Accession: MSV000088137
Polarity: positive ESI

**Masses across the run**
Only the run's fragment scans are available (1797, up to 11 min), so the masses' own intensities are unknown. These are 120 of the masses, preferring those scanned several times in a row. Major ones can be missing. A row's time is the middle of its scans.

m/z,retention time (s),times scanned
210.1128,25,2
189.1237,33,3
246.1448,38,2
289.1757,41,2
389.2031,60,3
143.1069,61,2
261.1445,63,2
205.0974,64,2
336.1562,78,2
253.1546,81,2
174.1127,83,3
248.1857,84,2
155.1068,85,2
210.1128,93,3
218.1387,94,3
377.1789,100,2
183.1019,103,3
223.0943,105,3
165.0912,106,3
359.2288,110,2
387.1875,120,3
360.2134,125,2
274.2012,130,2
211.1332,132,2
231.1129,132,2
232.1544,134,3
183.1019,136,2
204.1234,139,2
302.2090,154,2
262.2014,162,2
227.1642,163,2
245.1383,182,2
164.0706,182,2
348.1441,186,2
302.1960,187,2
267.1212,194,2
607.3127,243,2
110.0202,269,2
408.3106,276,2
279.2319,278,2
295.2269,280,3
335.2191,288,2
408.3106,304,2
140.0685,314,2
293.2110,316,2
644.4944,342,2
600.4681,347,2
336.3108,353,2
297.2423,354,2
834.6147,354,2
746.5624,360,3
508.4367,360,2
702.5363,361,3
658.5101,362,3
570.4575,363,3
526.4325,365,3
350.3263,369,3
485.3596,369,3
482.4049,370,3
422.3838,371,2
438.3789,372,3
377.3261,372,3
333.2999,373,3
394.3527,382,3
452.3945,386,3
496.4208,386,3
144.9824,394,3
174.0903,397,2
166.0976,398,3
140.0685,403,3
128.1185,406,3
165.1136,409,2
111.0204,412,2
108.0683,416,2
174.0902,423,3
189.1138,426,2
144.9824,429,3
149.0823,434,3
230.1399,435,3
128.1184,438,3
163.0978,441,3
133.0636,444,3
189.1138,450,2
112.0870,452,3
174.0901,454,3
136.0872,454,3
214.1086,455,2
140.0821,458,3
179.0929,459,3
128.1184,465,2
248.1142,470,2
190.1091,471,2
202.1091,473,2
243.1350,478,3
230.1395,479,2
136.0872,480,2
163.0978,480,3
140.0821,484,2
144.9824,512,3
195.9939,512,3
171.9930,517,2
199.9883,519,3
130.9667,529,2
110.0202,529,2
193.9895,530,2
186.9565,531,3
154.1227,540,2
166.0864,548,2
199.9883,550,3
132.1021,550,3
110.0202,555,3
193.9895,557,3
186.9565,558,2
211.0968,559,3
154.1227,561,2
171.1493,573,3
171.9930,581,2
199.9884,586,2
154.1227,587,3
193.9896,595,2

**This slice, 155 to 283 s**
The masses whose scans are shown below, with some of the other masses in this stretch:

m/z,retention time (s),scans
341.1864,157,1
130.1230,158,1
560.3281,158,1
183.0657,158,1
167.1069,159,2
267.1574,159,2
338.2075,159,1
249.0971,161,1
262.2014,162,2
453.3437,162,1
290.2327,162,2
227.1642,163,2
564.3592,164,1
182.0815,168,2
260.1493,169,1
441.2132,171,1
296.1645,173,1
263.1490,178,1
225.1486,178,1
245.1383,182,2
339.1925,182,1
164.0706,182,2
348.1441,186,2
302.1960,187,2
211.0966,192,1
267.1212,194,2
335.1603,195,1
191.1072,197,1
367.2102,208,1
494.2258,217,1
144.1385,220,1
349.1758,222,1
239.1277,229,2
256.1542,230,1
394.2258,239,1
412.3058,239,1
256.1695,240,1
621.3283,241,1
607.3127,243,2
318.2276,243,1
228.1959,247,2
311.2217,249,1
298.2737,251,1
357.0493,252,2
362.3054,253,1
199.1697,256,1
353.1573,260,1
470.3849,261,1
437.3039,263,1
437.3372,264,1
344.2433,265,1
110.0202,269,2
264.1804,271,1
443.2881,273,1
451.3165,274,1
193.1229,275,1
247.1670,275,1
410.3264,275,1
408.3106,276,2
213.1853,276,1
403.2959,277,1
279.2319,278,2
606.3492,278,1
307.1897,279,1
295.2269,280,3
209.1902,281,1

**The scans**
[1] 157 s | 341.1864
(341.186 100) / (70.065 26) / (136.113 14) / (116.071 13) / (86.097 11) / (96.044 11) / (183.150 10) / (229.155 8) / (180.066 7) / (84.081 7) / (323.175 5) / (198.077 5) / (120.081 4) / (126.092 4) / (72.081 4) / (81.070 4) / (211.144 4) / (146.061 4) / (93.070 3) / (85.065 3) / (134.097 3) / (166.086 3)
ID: C20H25N2O3+; most likely C20H24N2O3 as [M+H]+. No structure assigned. Confidence 0.94.
Peak formulas, by exact mass:
- 70.065 C4H8N+
- 72.081 C4H10N+
- 81.070 C6H9+
- 84.081 C5H10N+
- 85.065 C5H9O+
- 86.097 C5H12N+
- 93.070 C7H9+
- 96.044 C5H6NO+
- 116.071 C5H10NO2+
- 120.081 C8H10N+
- 126.092 C7H12NO+
- 134.097 C9H12N+
- 136.113 C9H14N+
- 146.061 C9H8NO+ loss of C11H17NO2
- 166.086 C9H12NO2+ loss of C11H13NO
- 180.066 C9H10NO3+ loss of C11H15N
- 183.150 C10H19N2O+ loss of C10H6O2
- 211.144 C11H19N2O2+ loss of C9H6O
- 323.175 C20H23N2O2+ loss of H2O
- 341.186 precursor
Ranked candidates for C20H24N2O3 [M+H]+:
- 9% 3-hydroxyquinidine, C=CC1(O)CN2CCC1CC2C(O)c1ccnc2ccc(OC)cc12
- 8% C=CC1CN2CCC1CC2C(O)C1=c2cc(OC)ccc2=NC(=O)C1
- 3% C=CC1CN2CCC1CC2C(O)C1=C2OC2Nc2ccc(OC)cc21
- 80% none of these

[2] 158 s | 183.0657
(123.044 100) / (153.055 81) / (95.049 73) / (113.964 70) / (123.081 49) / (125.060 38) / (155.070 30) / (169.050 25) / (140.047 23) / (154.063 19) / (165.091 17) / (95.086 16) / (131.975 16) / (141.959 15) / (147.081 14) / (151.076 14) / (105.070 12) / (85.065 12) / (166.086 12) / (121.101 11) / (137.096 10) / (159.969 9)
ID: C9H11O4+; most likely C9H10O4 as [M+H]+. No structure assigned. Confidence 0.94.
Peak formulas, by exact mass:
- 85.065 C5H9O+ loss of C4H2O3
- 95.049 C6H7O+ loss of C3H4O3
- 95.086 C7H11+ loss of C2O4
- 105.070 C8H9+ loss of CH2O4
- 123.044 C7H7O2+ loss of C2H4O2
- 125.060 C7H9O2+ loss of C2H2O2
- 140.047 C7H8O3+•
- 153.055 C8H9O3+ loss of CH2O
- 154.063 C8H10O3+•
- 155.070 C8H11O3+ loss of CO
- 169.050 C8H9O4+ loss of CH2
Ranked candidates for C9H10O4 [M+H]+:
- 28% Syringaldehyde, COc1cc(C=O)cc(OC)c1O
- 3% 5-hydroxy-2,4-dimethoxybenzaldehyde, COc1cc(OC)c(C=O)cc1O
- 3% 4-hydroxy-2,5-dimethoxybenzaldehyde, COc1cc(C=O)c(OC)cc1O
- 66% none of these

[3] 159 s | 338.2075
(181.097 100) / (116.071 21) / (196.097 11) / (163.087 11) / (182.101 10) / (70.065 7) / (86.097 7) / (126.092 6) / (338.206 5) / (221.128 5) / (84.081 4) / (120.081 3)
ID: Ion formula probably C17H28N3O4+. Another ion of the same compound would help confirm this. Confidence 0.71.
Peak formulas, by exact mass:
- 70.065 C4H8N+
- 86.097 C5H12N+
- 116.071 C5H10NO2+
- 126.092 C7H12NO+
- 163.087 C9H11N2O+ loss of C8H17NO3
- 181.097 C9H13N2O2+ loss of C8H15NO2
- 196.097 C10H14NO3+ loss of C7H14N2O
- 221.128 C12H17N2O2+ loss of C5H11NO2
- 338.206 precursor

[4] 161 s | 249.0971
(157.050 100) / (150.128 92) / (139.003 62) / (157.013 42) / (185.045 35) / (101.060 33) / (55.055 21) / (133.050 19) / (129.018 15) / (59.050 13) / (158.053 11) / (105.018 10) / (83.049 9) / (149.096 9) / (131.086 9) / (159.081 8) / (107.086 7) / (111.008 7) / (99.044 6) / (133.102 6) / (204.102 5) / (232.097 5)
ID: C10H17O7+; most likely C10H16O7 as [M+H]+. No structure assigned. Confidence 0.99.
Peak formulas, by exact mass:
- 55.055 C4H7+ loss of C6H10O7
- 59.050 C3H7O+ loss of C7H10O6
- 83.049 C5H7O+ loss of C5H10O6
- 99.044 C5H7O2+ loss of C5H10O5
- 101.060 C5H9O2+ loss of C5H8O5
- 105.018 C3H5O4+ loss of C7H12O3
- 107.086 C8H11+ loss of C2H6O7
- 111.008 C5H3O3+
- 129.018 C5H5O4+ loss of C5H12O3
- 133.050 C5H9O4+ loss of C5H8O3
- 157.050 C7H9O4+ loss of C3H8O3
- 185.045 C8H9O5+

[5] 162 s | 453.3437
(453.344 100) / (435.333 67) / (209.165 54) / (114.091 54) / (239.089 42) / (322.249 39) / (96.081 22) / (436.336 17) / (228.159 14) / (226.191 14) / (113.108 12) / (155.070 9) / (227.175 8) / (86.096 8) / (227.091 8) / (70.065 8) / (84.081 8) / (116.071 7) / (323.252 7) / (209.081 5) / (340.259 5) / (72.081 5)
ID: Ion formula C24H45N4O4+; adduct and structure open. Confidence 0.99. Class: Lactams.
Peak formulas, by exact mass:
- 70.065 C4H8N+
- 72.081 C4H10N+
- 84.081 C5H10N+
- 86.096 C5H12N+
- 96.081 C6H10N+
- 113.108 C6H13N2+
- 114.091 C6H12NO+
- 116.071 C5H10NO2+
- 155.070 C8H11O3+
- 209.081 C11H13O4+
- 209.165 C12H21N2O+
- 226.191 C12H24N3O+
- 227.091 C9H13N3O4+•
- 227.175 C12H23N2O2+
- 228.159 C12H22NO3+
- 322.249 C18H32N3O2+ loss of C6H13NO2
- 340.259 C18H34N3O3+ loss of C6H11NO
- 435.333 C24H43N4O3+ loss of H2O
- 453.344 precursor

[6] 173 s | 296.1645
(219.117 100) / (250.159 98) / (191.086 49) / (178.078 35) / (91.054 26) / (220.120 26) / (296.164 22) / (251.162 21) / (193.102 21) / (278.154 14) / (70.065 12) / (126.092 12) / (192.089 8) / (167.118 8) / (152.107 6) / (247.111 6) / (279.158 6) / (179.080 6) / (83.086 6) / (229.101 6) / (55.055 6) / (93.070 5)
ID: C19H22NO2+; most likely C19H21NO2 as [M+H]+. No structure assigned. Confidence 0.97.
Peak formulas, by exact mass:
- 55.055 C4H7+
- 70.065 C4H8N+
- 83.086 C6H11+
- 91.054 C7H7+
- 93.070 C7H9+
- 126.092 C7H12NO+ loss of C12H10O
- 152.107 C9H14NO+ loss of C10H8O
- 178.078 C14H10+•
- 191.086 C15H11+ loss of C4H11NO2
- 193.102 C15H13+ loss of C4H9NO2
- 219.117 C17H15+ loss of C2H7NO2
- 229.101 C18H13+
- 247.111 C18H15O+
- 250.159 C18H20N+ loss of CH2O2
- 278.154 C19H20NO+ loss of H2O
- 296.164 precursor
Ranked candidates for C19H21NO2 [M+H]+:
- 8% CNCCCC1(C(=O)O)c2ccccc2Cc2ccccc21 (in silico)
- 6% CNCCCC12OC(c3ccccc31)C(O)c1ccccc12
- 86% none of these

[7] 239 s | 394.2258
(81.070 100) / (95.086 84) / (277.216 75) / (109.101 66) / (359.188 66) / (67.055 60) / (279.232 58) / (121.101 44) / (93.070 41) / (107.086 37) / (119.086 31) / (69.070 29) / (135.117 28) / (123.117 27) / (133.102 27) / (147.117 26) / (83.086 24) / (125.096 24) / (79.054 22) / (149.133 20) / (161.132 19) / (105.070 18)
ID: C18H36NO6S+; most likely C18H32O6S as [M+NH4]+. No structure assigned. Confidence 0.91. Class: Fatty Acyls.
Peak formulas, by exact mass:
- 67.055 C5H7+
- 69.070 C5H9+
- 79.054 C6H7+
- 81.070 C6H9+
- 83.086 C6H11+
- 93.070 C7H9+
- 95.086 C7H11+
- 105.070 C8H9+
- 107.086 C8H11+
- 109.101 C8H13+
- 119.086 C9H11+
- 121.101 C9H13+
- 123.117 C9H15+
- 125.096 C8H13O+
- 133.102 C10H13+
- 135.117 C10H15+
- 147.117 C11H15+
- 149.133 C11H17+
- 161.132 C12H17+
- 359.188 C18H31O5S+ loss of H2O + NH3

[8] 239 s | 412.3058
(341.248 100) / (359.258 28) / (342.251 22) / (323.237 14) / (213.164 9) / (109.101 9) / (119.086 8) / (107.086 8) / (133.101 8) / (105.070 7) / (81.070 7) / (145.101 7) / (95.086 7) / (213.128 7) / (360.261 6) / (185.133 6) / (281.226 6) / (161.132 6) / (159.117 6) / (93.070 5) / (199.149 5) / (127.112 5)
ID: Ion formula C23H42NO5+; adduct and structure open. Confidence 1.00. Class: Steroids and steroid derivatives.
Peak formulas, by exact mass:
- 81.070 C6H9+
- 93.070 C7H9+
- 95.086 C7H11+
- 105.070 C8H9+
- 107.086 C8H11+
- 109.101 C8H13+
- 119.086 C9H11+
- 127.112 C8H15O+
- 133.101 C10H13+
- 145.101 C11H13+
- 159.117 C12H15+
- 161.132 C12H17+
- 185.133 C14H17+
- 199.149 C15H19+
- 213.128 C15H17O+
- 213.164 C16H21+
- 281.226 C21H29+
- 323.237 C23H31O+
- 341.248 C23H33O2+
- 359.258 C23H35O3+ loss of 2 H2O + NH3

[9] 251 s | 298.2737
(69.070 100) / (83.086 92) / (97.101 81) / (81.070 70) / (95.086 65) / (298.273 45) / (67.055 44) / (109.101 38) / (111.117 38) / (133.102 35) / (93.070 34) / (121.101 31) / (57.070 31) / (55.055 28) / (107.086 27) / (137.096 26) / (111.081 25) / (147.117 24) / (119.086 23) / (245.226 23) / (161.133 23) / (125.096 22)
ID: Ion formula C18H36NO2+; adduct and structure open. Confidence 1.00.
Peak formulas, by exact mass:
- 55.055 C4H7+
- 57.070 C4H9+
- 67.055 C5H7+
- 69.070 C5H9+
- 81.070 C6H9+
- 83.086 C6H11+
- 93.070 C7H9+
- 95.086 C7H11+
- 97.101 C7H13+
- 107.086 C8H11+
- 109.101 C8H13+ loss of C10H23NO2
- 111.081 C7H11O+ loss of C11H25NO
- 111.117 C8H15+ loss of C10H21NO2
- 119.086 C9H11+
- 121.101 C9H13+
- 125.096 C8H13O+ loss of C10H23NO
- 133.102 C10H13+
- 137.096 C9H13O+
- 147.117 C11H15+
- 161.133 C12H17+
- 245.226 C18H29+ loss of 2 H2O + NH3
- 298.273 precursor

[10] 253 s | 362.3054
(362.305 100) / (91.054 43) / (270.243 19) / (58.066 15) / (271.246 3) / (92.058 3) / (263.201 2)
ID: Ion formula C23H40NO2+; adduct and structure open. Confidence 1.00. Class: Benzene and substituted derivatives.
Peak formulas, by exact mass:
- 58.066 C3H8N+
- 91.054 C7H7+
- 270.243 C16H32NO2+ loss of C7H8
- 362.305 precursor

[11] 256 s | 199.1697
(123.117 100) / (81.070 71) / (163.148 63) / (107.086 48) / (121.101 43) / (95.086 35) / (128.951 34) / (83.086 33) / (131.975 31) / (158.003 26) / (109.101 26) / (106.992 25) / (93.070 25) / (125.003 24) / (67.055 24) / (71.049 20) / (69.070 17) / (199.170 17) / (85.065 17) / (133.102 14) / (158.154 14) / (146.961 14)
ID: Ion formula C12H23O2+; adduct and structure open. Confidence 1.00.
Peak formulas, by exact mass:
- 67.055 C5H7+ loss of C7H16O2
- 69.070 C5H9+ loss of C7H14O2
- 71.049 C4H7O+ loss of C8H16O
- 81.070 C6H9+ loss of C6H14O2
- 83.086 C6H11+ loss of C6H12O2
- 85.065 C5H9O+ loss of C7H14O
- 93.070 C7H9+
- 95.086 C7H11+ loss of C5H12O2
- 107.086 C8H11+
- 109.101 C8H13+ loss of C4H10O2
- 121.101 C9H13+
- 123.117 C9H15+ loss of C3H8O2
- 133.102 C10H13+
- 163.148 C12H19+ loss of 2 H2O
- 199.170 precursor

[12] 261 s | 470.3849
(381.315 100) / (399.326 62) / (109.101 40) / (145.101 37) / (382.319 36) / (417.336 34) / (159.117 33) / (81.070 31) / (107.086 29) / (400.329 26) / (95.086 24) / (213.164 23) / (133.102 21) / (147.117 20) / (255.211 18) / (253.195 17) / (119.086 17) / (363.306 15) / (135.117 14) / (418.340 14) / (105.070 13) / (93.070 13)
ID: Tentatively 5beta-Bufol, CC(CCCC(C)(O)CO)C1CCC2C3C(O)CC4CC(O)CCC4(C)C3CC(O)C12C or a related isomer (C27H48O5, [M+NH4]+). Confidence 0.58. Class: Steroids and steroid derivatives.
Peak formulas, by exact mass:
- 81.070 C6H9+
- 93.070 C7H9+
- 95.086 C7H11+
- 105.070 C8H9+
- 107.086 C8H11+
- 109.101 C8H13+
- 119.086 C9H11+
- 133.102 C10H13+
- 135.117 C10H15+
- 145.101 C11H13+
- 147.117 C11H15+
- 159.117 C12H15+
- 213.164 C16H21+
- 253.195 C19H25+
- 255.211 C19H27+
- 381.315 C27H41O+
- 399.326 C27H43O2+
- 417.336 C27H45O3+ loss of 2 H2O + NH3
Ranked candidates for C27H48O5 [M+NH4]+:
- 22% 5beta-Bufol, CC(CCCC(C)(O)CO)C1CCC2C3C(O)CC4CC(O)CCC4(C)C3CC(O)C12C
- 11% 5b-Cholestane-3a,7a,12a,23R,25-pentol, CC(CC(O)CC(C)(C)O)C1CCC2C3C(O)CC4CC(O)CCC4(C)C3CC(O)C12C
- 4% Latimerol, CC(CCCC(CO)CO)C1CCC2C3C(O)CC4CC(O)CCC4(C)C3CC(O)C12C
- 63% none of these

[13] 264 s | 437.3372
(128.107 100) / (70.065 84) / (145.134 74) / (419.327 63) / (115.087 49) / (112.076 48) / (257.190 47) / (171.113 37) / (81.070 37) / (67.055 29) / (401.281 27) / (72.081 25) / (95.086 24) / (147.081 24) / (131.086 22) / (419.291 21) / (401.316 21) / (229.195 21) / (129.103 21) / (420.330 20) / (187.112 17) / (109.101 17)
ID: C25H45N2O4+; most likely C25H44N2O4 as [M+H]+. No structure assigned. Confidence 0.80.
Peak formulas, by exact mass:
- 67.055 C5H7+
- 70.065 C4H8N+
- 72.081 C4H10N+
- 81.070 C6H9+
- 95.086 C7H11+
- 109.101 C8H13+
- 112.076 C6H10NO+
- 115.087 C5H11N2O+
- 128.107 C7H14NO+
- 129.103 C6H13N2O+
- 131.086 C10H11+
- 145.134 C7H17N2O+
- 147.081 C10H11O+
- 171.113 C8H15N2O2+
- 187.112 C13H15O+
- 229.195 C17H25+
- 401.316 C25H41N2O2+ loss of 2 H2O
- 419.327 C25H43N2O3+ loss of H2O

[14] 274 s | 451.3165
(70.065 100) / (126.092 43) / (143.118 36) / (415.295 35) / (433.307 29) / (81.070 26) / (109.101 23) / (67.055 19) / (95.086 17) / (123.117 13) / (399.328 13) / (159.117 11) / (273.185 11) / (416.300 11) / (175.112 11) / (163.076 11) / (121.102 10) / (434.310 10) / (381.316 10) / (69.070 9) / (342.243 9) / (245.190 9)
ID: Ion formula probably C25H43N2O5+. Confidence 0.79.
Peak formulas, by exact mass:
- 67.055 C5H7+
- 69.070 C5H9+
- 70.065 C4H8N+
- 81.070 C6H9+
- 95.086 C7H11+
- 109.101 C8H13+
- 121.102 C9H13+
- 123.117 C9H15+
- 126.092 C7H12NO+
- 143.118 C7H15N2O+
- 159.117 C12H15+
- 163.076 C10H11O2+
- 175.112 C12H15O+
- 245.190 C17H25O+
- 273.185 C18H25O2+ loss of C7H18N2O3
- 342.243 C22H32NO2+
- 415.295 C25H39N2O3+ loss of 2 H2O
- 433.307 C25H41N2O4+ loss of H2O

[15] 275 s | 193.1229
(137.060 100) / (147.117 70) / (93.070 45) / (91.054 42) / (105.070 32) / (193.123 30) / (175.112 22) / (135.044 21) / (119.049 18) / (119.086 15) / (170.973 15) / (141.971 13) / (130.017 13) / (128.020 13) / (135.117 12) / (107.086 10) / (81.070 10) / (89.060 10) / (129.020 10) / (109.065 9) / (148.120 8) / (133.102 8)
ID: [M+H]+ of C12H16O2; best candidate, uncertain: Senkyunolide A, CCCCC1OC(=O)C2=C1CCC=C2. Confidence 0.56.
Peak formulas, by exact mass:
- 81.070 C6H9+ loss of C6H8O2
- 91.054 C7H7+ loss of C5H10O2
- 93.070 C7H9+ loss of C5H8O2
- 105.070 C8H9+ loss of C4H8O2
- 107.086 C8H11+ loss of C4H6O2
- 109.065 C7H9O+ loss of C5H8O
- 119.049 C8H7O+ loss of C4H10O
- 119.086 C9H11+ loss of C3H6O2
- 133.102 C10H13+ loss of C2H4O2
- 135.044 C8H7O2+ loss of C4H10
- 135.117 C10H15+ loss of C2H2O2
- 137.060 C8H9O2+ loss of C4H8
- 147.117 C11H15+ loss of CH2O2
- 175.112 C12H15O+ loss of H2O
- 193.123 precursor
Ranked candidates for C12H16O2 [M+H]+:
- 56% Senkyunolide A, CCCCC1OC(=O)C2=C1CCC=C2
- 44% none of these

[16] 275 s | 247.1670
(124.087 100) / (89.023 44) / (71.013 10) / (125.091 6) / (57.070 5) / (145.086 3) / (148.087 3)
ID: Ion formula C14H24NaO2+; adduct and structure open. Another ion of the same compound would help confirm this.

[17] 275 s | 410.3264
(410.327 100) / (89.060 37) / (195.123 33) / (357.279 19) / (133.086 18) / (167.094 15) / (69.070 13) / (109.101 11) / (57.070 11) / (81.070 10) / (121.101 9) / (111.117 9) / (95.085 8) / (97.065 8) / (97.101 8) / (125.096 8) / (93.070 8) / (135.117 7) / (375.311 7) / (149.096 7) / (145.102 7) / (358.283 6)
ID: Ion formula probably C24H44NO4+. Confidence 0.88.
Peak formulas, by exact mass:
- 57.070 C4H9+
- 69.070 C5H9+
- 81.070 C6H9+
- 93.070 C7H9+
- 95.085 C7H11+
- 97.065 C6H9O+
- 97.101 C7H13+
- 109.101 C8H13+
- 111.117 C8H15+
- 121.101 C9H13+
- 125.096 C8H13O+
- 135.117 C10H15+
- 145.102 C11H13+
- 149.096 C10H13O+
- 167.094 C9H13NO2+•
- 357.279 C24H37O2+ loss of 2 H2O + NH3
- 410.327 precursor

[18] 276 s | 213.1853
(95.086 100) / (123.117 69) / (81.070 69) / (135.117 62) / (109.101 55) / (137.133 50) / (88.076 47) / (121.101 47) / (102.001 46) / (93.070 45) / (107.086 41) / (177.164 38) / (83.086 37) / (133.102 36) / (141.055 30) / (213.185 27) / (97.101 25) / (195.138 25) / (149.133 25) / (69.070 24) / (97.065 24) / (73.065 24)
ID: C13H25O2+; most likely C13H24O2 as [M+H]+. No structure assigned. Confidence 0.87.
Peak formulas, by exact mass:
- 69.070 C5H9+ loss of C8H16O2
- 73.065 C4H9O+ loss of C9H16O
- 81.070 C6H9+ loss of C7H16O2
- 83.086 C6H11+ loss of C7H14O2
- 93.070 C7H9+
- 95.086 C7H11+ loss of C6H14O2
- 97.065 C6H9O+ loss of C7H16O
- 97.101 C7H13+ loss of C6H12O2
- 107.086 C8H11+
- 109.101 C8H13+ loss of C5H12O2
- 123.117 C9H15+ loss of C4H10O2
- 133.102 C10H13+
- 135.117 C10H15+
- 137.133 C10H17+ loss of C3H8O2
- 149.133 C11H17+
- 177.164 C13H21+ loss of 2 H2O
- 213.185 precursor

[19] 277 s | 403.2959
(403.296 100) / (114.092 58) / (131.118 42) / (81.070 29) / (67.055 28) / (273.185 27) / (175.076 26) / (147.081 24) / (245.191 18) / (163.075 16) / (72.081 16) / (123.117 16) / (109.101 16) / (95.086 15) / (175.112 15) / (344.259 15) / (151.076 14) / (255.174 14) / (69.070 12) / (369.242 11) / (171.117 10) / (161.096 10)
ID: Ion formula probably C24H39N2O3+. Confidence 0.52.
Peak formulas, by exact mass:
- 67.055 C5H7+
- 69.070 C5H9+
- 72.081 C4H10N+
- 81.070 C6H9+
- 95.086 C7H11+
- 109.101 C8H13+
- 114.092 C6H12NO+
- 123.117 C9H15+
- 131.118 C6H15N2O+
- 147.081 C10H11O+
- 151.076 C9H11O2+
- 161.096 C11H13O+
- 163.075 C10H11O2+
- 171.117 C13H15+
- 175.076 C11H11O2+
- 175.112 C12H15O+
- 245.191 C17H25O+ loss of C7H14N2O2
- 255.174 C18H23O+ loss of C6H16N2O2
- 273.185 C18H25O2+ loss of C6H14N2O
- 344.259 C22H34NO2+ loss of C2H5NO
- 403.296 precursor

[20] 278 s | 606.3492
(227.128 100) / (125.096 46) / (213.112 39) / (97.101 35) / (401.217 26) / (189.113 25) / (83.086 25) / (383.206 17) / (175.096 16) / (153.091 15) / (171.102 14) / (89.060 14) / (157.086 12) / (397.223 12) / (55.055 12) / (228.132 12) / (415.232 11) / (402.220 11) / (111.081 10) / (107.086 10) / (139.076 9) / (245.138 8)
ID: Ion formula probably C29H52NO12+.
Peak formulas, by exact mass:
- 55.055 C4H7+
- 83.086 C6H11+
- 89.060 C4H9O2+
- 97.101 C7H13+
- 107.086 C8H11+
- 111.081 C7H11O+
- 125.096 C8H13O+
- 139.076 C8H11O2+
- 153.091 C9H13O2+
- 157.086 C8H13O3+
- 171.102 C9H15O3+
- 175.096 C8H15O4+
- 189.113 C9H17O4+
- 213.112 C11H17O4+
- 227.128 C12H19O4+
- 245.138 C12H21O5+
- 383.206 C20H31O7+
- 397.223 C21H33O7+
- 401.217 C20H33O8+
- 415.232 C21H35O8+ loss of C8H17NO4

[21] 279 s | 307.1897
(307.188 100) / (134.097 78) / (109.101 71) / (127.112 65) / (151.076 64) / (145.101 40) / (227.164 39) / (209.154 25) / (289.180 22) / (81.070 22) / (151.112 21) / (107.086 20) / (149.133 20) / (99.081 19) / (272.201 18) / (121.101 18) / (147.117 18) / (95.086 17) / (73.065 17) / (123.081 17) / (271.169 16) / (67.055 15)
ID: Mass differences fit H2O to 289.180, 2 H2O to 271.169. By mass alone: 151.112 C10H15O+, 151.076 C9H11O2+, 149.133 C11H17+, 147.117 C11H15+, 145.101 C11H13+, 134.097 C9H12N+, 127.112 C8H15O+, 123.081 C8H11O+, 121.101 C9H13+, 109.101 C8H13+, 107.086 C8H11+, 99.081 C6H11O+, 95.086 C7H11+, 81.070 C6H9+, 73.065 C4H9O+, 67.055 C5H7+.

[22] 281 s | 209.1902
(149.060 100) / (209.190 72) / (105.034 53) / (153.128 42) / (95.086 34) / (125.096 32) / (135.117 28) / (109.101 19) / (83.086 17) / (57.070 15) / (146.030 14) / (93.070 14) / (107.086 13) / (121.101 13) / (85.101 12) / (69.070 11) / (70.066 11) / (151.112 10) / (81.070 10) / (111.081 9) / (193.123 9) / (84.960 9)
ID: Mass differences fit C4H8 to 153.128. By mass alone: 153.128 C10H17O+, 151.112 C10H15O+, 135.117 C10H15+, 125.096 C8H13O+, 121.101 C9H13+, 111.081 C7H11O+, 109.101 C8H13+, 107.086 C8H11+, 95.086 C7H11+, 93.070 C7H9+, 85.101 C6H13+, 83.086 C6H11+, 81.070 C6H9+, 69.070 C5H9+, 57.070 C4H9+.

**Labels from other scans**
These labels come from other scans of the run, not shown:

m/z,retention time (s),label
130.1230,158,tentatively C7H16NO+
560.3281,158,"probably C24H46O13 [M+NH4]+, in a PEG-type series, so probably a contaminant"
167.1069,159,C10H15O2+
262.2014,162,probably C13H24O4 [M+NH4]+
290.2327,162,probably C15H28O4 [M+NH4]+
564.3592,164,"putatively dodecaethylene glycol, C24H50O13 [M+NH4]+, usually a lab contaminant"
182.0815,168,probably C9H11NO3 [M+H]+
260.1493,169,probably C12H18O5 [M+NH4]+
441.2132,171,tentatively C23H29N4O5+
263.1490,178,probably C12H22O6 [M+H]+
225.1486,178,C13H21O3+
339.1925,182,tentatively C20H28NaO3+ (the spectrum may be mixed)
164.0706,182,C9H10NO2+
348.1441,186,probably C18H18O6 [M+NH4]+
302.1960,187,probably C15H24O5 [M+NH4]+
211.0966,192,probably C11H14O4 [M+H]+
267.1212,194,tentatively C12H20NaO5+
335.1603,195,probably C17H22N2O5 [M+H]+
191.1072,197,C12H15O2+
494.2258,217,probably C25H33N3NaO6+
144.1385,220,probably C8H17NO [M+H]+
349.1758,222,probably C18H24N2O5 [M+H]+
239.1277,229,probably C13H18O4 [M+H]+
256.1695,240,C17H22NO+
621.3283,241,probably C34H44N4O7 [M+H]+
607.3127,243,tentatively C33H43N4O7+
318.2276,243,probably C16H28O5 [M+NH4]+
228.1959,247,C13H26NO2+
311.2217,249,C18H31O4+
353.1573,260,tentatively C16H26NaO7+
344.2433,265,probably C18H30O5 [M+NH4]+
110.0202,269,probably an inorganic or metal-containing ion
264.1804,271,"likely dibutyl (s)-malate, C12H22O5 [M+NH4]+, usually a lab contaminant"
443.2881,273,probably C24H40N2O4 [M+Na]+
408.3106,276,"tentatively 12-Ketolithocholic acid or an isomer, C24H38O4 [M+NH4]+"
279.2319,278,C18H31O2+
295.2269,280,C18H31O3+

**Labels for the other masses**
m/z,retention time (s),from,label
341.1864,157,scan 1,probably C20H24N2O3 [M+H]+
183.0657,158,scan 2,probably C9H10O4 [M+H]+
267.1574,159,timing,probably [M+Na]+ of the molecule that gives 262.2014 (C13H24O4)
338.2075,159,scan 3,tentatively C17H28N3O4+
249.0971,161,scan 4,probably C10H16O7 [M+H]+
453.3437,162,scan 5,C24H45N4O4+
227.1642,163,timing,probably [M+H-H2O]+ of the molecule that gives 262.2014 (C13H24O4)
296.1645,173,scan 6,probably C19H21NO2 [M+H]+
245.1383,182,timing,probably [M+H-H2O]+ of the molecule that gives 263.1490 (C12H22O6)
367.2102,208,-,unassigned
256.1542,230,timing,probably [M+NH4]+ of the molecule that gives 239.1277 (C13H18O4)
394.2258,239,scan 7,probably C18H32O6S [M+NH4]+
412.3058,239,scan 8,C23H42NO5+
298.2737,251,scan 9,C18H36NO2+
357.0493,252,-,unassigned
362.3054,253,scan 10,C23H40NO2+
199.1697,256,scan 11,C12H23O2+
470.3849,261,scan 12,"tentatively 5beta-Bufol or an isomer, C27H48O5 [M+NH4]+"
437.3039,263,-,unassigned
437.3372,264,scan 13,probably C25H44N2O4 [M+H]+
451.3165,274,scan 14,tentatively C25H43N2O5+
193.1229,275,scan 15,"tentatively Senkyunolide A, C12H16O2 [M+H]+"
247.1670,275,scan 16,probably C14H24NaO2+
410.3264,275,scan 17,tentatively C24H44NO4+
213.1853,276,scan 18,probably C13H24O2 [M+H]+
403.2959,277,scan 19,tentatively C24H39N2O3+
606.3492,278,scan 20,tentatively C29H52NO12+
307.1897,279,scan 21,unassigned
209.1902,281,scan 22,unassigned

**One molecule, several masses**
- At 162 s, 3 masses probably come from one molecule, C13H24O4: 262.2014 [M+NH4]+, 267.1574 [M+Na]+ and 227.1642 [M+H-H2O]+.
- At 178 s, 2 masses probably come from one molecule, C12H22O6: 263.1490 [M+H]+ and 245.1383 [M+H-H2O]+.
- At 229 s, 2 masses probably come from one molecule, C13H18O4: 239.1277 [M+H]+ and 256.1542 [M+NH4]+.